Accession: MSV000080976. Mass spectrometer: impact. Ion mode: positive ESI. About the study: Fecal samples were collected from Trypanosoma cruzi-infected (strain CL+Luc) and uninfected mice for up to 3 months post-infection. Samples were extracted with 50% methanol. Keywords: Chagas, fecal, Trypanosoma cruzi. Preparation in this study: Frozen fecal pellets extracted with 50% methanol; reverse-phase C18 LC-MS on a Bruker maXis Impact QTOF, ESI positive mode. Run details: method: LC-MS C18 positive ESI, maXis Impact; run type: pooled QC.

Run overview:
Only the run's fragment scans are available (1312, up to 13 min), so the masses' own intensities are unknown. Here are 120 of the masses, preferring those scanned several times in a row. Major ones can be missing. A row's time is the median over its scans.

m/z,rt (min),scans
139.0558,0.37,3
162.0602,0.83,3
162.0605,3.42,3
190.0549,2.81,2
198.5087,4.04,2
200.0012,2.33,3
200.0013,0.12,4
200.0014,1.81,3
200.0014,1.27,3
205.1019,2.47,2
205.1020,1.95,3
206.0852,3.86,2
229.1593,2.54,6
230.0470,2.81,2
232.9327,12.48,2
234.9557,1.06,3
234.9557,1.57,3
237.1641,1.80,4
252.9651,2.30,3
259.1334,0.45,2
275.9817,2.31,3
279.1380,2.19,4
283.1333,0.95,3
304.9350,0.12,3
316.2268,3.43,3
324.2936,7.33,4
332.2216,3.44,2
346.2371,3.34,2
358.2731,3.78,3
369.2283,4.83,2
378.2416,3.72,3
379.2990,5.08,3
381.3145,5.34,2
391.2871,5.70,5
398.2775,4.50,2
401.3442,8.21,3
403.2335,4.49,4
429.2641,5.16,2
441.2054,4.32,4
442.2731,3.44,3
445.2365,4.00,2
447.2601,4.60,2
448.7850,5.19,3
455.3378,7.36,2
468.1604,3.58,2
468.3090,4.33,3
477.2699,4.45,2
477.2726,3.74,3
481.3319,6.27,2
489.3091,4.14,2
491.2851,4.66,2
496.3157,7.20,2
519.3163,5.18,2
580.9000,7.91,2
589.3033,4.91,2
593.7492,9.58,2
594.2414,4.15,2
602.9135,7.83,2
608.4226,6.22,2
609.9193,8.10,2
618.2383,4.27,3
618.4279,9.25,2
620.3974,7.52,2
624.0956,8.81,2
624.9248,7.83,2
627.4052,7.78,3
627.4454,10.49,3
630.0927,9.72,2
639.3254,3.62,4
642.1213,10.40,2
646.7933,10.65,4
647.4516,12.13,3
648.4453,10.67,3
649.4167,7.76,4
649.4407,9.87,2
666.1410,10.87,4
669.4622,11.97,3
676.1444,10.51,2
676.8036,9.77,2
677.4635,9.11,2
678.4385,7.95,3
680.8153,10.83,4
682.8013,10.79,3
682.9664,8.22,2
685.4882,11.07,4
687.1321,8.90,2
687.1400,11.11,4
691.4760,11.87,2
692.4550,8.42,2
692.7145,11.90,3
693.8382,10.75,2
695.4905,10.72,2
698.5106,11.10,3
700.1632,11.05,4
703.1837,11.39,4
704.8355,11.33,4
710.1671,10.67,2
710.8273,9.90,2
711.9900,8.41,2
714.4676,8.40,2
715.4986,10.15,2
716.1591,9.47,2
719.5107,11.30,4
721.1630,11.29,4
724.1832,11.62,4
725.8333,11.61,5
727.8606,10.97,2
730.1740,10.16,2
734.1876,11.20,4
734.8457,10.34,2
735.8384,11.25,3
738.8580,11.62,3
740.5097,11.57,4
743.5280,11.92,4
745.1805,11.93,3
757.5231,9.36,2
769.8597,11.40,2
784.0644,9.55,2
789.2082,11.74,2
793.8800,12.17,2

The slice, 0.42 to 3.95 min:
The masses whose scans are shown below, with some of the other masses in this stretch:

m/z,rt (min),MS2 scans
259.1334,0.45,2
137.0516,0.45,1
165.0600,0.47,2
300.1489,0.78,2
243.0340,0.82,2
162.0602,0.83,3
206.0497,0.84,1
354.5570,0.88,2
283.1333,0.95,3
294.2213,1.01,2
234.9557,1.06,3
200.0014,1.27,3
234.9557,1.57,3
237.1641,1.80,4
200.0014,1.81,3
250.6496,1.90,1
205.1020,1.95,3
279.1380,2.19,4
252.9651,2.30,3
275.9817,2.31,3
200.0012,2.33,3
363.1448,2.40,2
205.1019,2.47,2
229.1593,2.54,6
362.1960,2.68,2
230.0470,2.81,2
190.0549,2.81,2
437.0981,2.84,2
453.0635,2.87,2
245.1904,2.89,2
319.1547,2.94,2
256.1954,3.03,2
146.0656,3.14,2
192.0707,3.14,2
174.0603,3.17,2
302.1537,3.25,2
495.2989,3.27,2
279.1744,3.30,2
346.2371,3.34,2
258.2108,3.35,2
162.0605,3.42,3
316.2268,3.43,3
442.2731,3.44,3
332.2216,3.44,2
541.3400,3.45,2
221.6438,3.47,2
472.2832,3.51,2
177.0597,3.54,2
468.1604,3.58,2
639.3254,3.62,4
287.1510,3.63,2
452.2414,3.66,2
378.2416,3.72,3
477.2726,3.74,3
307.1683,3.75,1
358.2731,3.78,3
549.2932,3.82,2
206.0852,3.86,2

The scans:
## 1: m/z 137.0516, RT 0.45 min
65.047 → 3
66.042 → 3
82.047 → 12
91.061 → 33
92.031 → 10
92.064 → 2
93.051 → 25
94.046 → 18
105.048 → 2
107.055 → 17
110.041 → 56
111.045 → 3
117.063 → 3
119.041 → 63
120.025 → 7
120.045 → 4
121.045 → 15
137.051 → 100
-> Mass differences fit H2O to 119.041, HCN to 110.041, HNCO to 94.046, CH3NO to 92.031.

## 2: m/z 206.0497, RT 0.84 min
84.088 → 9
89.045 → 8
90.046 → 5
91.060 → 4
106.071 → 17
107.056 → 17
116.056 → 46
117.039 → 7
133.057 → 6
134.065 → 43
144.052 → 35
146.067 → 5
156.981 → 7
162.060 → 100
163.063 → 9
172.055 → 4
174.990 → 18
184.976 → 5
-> Tentative composition C7H12NO4S+. This scan alone may not settle the call.
Peak assignments:
  134.065: C5H12NOS+ (loss of C2O3)
  162.060: C6H12NO2S+ (loss of CO2)

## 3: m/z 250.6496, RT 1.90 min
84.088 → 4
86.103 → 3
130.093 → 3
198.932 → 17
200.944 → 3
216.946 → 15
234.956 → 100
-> Reads as inorganic or metal-containing ion.

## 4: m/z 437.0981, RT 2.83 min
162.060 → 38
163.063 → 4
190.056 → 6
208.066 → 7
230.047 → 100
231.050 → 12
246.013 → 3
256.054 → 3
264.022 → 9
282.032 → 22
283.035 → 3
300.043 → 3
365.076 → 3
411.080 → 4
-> Tentative composition C20H18N2NaO8+.
Peak assignments:
  230.047: C12H8NO4+
  411.080: C18H16N2NaO8+ (loss of C2H2)

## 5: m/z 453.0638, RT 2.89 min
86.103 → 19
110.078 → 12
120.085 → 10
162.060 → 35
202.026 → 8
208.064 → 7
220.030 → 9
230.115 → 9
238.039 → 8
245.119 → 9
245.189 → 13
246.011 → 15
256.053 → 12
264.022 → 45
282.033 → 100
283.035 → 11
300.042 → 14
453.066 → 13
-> Unknown.

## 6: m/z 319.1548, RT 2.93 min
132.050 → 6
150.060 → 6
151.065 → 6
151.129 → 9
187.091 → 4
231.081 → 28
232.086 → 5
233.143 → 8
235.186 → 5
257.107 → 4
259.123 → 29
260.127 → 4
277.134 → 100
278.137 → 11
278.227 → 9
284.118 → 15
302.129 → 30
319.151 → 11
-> Tentative composition C14H19N6O3+. This scan alone may not settle the call.
Peak assignments:
  233.143: C12H17N4O+ (loss of C2H2N2O2)
  277.134: C13H17N4O3+ (loss of CH2N2)
  284.118: C14H14N5O2+ (loss of H2O + NH3)
  302.129: C14H16N5O3+ (loss of NH3)
  319.151: C14H19N6O3+ precursor

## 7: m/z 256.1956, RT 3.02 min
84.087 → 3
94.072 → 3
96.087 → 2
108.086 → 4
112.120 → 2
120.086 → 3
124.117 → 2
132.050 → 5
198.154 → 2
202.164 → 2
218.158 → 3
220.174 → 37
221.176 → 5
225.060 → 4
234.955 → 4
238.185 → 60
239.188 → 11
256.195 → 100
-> Mass differences fit H2O to 238.185, 2 H2O to 220.174.

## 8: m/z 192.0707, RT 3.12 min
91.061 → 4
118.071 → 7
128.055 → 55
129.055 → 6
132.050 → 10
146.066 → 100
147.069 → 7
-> [M+H]+ of C7H13NO3S; best candidate, uncertain: N-acetyl-dl-methionine, CSCCC(NC(C)=O)C(=O)O. Class: Carboxylic acids and derivatives.
Ranked candidates for C7H13NO3S [M+H]+:
  0.52 N-acetyl-dl-methionine, CSCCC(NC(C)=O)C(=O)O
  0.05 CC(=O)CNC(CCS)C(=O)O
  0.43 something else
Peak assignments:
  128.055: C6H10NS+ (loss of CH2O2 + H2O)
  129.055: C6H9O3+ (loss of CH5NS)
  132.050: C5H10NOS+ (loss of C2H4O2)
  146.066: C6H12NOS+ (loss of CH2O2)

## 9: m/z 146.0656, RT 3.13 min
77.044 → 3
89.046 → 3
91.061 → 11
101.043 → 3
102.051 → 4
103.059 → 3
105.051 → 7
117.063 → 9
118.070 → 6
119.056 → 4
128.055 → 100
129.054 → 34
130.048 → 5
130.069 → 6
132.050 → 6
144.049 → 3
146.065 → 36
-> Tentative composition C6H12NOS+. This scan alone may not settle the call.

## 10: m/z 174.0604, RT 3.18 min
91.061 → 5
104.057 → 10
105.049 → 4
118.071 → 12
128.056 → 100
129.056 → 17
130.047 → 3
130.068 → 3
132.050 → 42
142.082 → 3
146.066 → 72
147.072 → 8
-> Comes out with scan 8, and the two masses fit one molecule, C7H13NO3S, as [M+H]+ there and [M+H-H2O]+ here. Without that clue: Mass differences fit CO to 146.066, C2H2O to 132.050, CH2O2 to 128.056.

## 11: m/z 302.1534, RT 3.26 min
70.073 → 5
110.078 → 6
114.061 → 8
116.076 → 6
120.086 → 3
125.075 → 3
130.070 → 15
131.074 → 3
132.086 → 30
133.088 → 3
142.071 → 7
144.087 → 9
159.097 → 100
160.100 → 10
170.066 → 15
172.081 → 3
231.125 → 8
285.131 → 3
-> Tentative composition C16H20N3O3+. This scan alone may not settle the call. Much of the strong signal is not assigned to this ion.

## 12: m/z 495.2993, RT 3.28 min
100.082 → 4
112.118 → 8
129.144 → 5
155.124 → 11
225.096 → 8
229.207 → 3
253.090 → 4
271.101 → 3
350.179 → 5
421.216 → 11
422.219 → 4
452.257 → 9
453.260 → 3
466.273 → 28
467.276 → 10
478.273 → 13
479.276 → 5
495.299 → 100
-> C28H39N4O4+; most likely C28H38N4O4 as [M+H]+. No structure assigned. Class: Macrolactams.
Ranked candidates for C28H38N4O4 [M+H]+:
  0.17 O=C1CC2NCCCNCCCCN(CCCN1)C(=O)CCc1ccc(O)c(c1)Oc1ccc2cc1 (in silico)
  0.83 something else
Peak assignments:
  350.179: C22H24NO3+
  421.216: C25H29N2O4+ (loss of C3H10N2)
  452.257: C26H34N3O4+ (loss of C2H5N)
  466.273: C27H36N3O4+ (loss of CH3N)
  478.273: C28H36N3O4+ (loss of NH3)
  495.299: C28H39N4O4+ precursor

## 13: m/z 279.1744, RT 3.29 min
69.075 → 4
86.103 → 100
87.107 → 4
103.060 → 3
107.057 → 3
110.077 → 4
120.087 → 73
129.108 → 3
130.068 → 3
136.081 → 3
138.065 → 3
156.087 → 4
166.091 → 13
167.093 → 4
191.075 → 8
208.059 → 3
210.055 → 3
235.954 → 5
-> Tentative composition C15H23N2O3+. This scan alone may not settle the call. Much of the strong signal is not assigned to this ion.

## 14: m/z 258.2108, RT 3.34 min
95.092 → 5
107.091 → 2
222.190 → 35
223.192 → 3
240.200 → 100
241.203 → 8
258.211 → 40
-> Mass differences fit H2O to 240.200, 2 H2O to 222.190.

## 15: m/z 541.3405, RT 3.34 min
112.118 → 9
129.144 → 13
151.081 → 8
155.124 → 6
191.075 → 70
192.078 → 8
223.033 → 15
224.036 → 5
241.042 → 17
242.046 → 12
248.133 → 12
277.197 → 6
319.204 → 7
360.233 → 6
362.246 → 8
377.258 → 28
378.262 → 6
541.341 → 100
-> Tentative composition C30H45N4O5+.
Peak assignments:
  242.046: C13H8NO4+
  277.197: C21H25+
  319.204: C18H27N2O3+
  362.246: C20H32N3O3+
  541.341: C30H45N4O5+ precursor

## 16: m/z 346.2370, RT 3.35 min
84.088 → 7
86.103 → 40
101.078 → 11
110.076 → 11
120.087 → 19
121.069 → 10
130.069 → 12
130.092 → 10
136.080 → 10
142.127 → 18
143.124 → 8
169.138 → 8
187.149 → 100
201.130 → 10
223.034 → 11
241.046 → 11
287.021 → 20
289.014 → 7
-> C16H32N3O5+; most likely C16H31N3O5 as [M+H]+. No structure assigned. Much of the strong signal is not assigned to this ion.

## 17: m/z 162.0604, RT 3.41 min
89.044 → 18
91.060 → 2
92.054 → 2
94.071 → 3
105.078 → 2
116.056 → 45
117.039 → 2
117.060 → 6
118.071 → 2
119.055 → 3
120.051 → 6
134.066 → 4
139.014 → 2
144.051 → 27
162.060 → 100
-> Tentative composition C6H12NO2S+. This scan alone may not settle the call.

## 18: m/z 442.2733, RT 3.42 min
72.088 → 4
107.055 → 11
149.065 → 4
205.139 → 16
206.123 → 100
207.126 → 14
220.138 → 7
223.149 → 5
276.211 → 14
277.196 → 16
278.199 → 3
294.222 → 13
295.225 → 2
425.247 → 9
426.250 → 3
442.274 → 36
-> Tentative composition C25H36N3O4+. This scan alone may not settle the call. Much of the strong signal is not assigned to this ion.

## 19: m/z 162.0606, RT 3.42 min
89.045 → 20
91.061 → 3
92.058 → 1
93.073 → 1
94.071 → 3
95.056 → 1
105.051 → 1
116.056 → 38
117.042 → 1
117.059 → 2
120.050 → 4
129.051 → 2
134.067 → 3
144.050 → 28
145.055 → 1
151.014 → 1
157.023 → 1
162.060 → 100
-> Tentative composition C6H12NO2S+. This scan alone may not settle the call.

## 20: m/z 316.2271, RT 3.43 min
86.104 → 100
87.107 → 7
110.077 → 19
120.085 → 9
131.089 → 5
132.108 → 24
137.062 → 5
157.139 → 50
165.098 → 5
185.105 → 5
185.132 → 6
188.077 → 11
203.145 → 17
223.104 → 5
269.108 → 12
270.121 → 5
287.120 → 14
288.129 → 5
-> Tentative composition C15H30N3O4+. Much of the strong signal is not assigned to this ion.

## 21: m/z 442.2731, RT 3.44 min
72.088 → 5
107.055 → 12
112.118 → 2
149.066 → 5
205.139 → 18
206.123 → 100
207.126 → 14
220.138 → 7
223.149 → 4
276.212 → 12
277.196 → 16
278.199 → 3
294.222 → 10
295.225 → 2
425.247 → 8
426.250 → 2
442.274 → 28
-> Tentative composition C25H36N3O4+. This scan alone may not settle the call. Much of the strong signal is not assigned to this ion.

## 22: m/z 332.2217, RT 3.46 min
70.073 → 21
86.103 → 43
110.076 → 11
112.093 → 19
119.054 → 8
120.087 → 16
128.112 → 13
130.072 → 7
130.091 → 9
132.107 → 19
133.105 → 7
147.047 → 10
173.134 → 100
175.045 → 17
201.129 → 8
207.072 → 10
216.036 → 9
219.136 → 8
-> Tentative composition C15H30N3O5+. This scan alone may not settle the call. Much of the strong signal is not assigned to this ion.

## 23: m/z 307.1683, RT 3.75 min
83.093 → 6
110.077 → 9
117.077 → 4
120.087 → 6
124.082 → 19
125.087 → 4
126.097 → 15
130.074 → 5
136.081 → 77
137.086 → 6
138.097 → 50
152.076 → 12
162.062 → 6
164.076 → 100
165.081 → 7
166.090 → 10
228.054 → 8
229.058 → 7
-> Composition C16H23N2O4+; not identified further. This scan alone may not settle the call. Much of the strong signal is not assigned to this ion.

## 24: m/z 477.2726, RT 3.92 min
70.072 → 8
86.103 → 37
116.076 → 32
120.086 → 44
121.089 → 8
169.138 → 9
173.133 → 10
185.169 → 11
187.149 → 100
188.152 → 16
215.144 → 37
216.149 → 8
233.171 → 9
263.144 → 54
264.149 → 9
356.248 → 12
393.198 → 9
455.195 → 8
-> C24H37N4O6+; most likely C24H36N4O6 as [M+H]+. No structure assigned.

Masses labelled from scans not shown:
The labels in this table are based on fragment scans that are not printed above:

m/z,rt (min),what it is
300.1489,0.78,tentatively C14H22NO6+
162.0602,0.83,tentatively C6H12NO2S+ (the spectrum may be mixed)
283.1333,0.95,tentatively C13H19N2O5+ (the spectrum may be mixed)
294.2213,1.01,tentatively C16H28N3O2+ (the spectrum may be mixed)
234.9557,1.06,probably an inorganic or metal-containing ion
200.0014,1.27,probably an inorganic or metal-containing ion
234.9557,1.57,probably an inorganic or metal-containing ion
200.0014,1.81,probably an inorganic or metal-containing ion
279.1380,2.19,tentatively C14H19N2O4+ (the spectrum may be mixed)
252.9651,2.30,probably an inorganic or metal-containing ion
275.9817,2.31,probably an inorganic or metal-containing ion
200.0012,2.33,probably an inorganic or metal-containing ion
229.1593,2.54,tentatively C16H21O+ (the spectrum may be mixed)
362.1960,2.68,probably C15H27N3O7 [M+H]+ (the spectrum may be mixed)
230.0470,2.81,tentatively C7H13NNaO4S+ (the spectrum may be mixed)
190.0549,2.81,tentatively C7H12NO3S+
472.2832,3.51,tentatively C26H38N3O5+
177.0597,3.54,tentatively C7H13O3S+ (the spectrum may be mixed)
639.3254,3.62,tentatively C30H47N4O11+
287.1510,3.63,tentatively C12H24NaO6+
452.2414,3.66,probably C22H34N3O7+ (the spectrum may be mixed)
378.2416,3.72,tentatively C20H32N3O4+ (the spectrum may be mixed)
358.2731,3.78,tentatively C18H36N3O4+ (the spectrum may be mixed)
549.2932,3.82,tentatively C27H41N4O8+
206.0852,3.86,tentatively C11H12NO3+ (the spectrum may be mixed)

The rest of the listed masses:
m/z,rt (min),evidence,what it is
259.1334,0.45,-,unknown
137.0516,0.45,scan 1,unknown
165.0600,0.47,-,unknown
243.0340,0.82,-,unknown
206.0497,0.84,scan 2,tentatively C7H12NO4S+
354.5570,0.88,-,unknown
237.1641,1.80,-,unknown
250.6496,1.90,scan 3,probably an inorganic or metal-containing ion
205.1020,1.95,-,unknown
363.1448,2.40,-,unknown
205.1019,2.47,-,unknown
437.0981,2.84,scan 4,tentatively C20H18N2NaO8+
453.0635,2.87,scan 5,unknown
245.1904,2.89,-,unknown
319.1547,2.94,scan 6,tentatively C14H19N6O3+
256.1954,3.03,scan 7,unknown
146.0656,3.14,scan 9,tentatively C6H12NOS+
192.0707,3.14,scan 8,"tentatively N-acetyl-dl-methionine, C7H13NO3S [M+H]+"
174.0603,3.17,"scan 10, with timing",probably [M+H-H2O]+ of the molecule that gives 192.0707 (tentatively N-acetyl-dl-methionine)
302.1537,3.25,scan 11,tentatively C16H20N3O3+ (the spectrum may be mixed)
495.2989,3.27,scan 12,probably C28H38N4O4 [M+H]+
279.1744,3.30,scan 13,tentatively C15H23N2O3+ (the spectrum may be mixed)
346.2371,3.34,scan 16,probably C16H31N3O5 [M+H]+ (the spectrum may be mixed)
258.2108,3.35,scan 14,unknown
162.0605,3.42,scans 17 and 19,tentatively C6H12NO2S+
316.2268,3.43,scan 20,tentatively C15H30N3O4+ (the spectrum may be mixed)
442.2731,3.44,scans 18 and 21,tentatively C25H36N3O4+ (the spectrum may be mixed)
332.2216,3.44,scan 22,tentatively C15H30N3O5+ (the spectrum may be mixed)
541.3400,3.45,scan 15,tentatively C30H45N4O5+
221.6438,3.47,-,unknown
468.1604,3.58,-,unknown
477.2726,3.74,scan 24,probably C24H36N4O6 [M+H]+
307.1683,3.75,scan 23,probably C16H23N2O4+ (the spectrum may be mixed)

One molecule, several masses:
- At 3.14 min, 2 masses probably come from one molecule, tentatively N-acetyl-dl-methionine (C7H13NO3S): 192.0707 [M+H]+ and 174.0603 [M+H-H2O]+.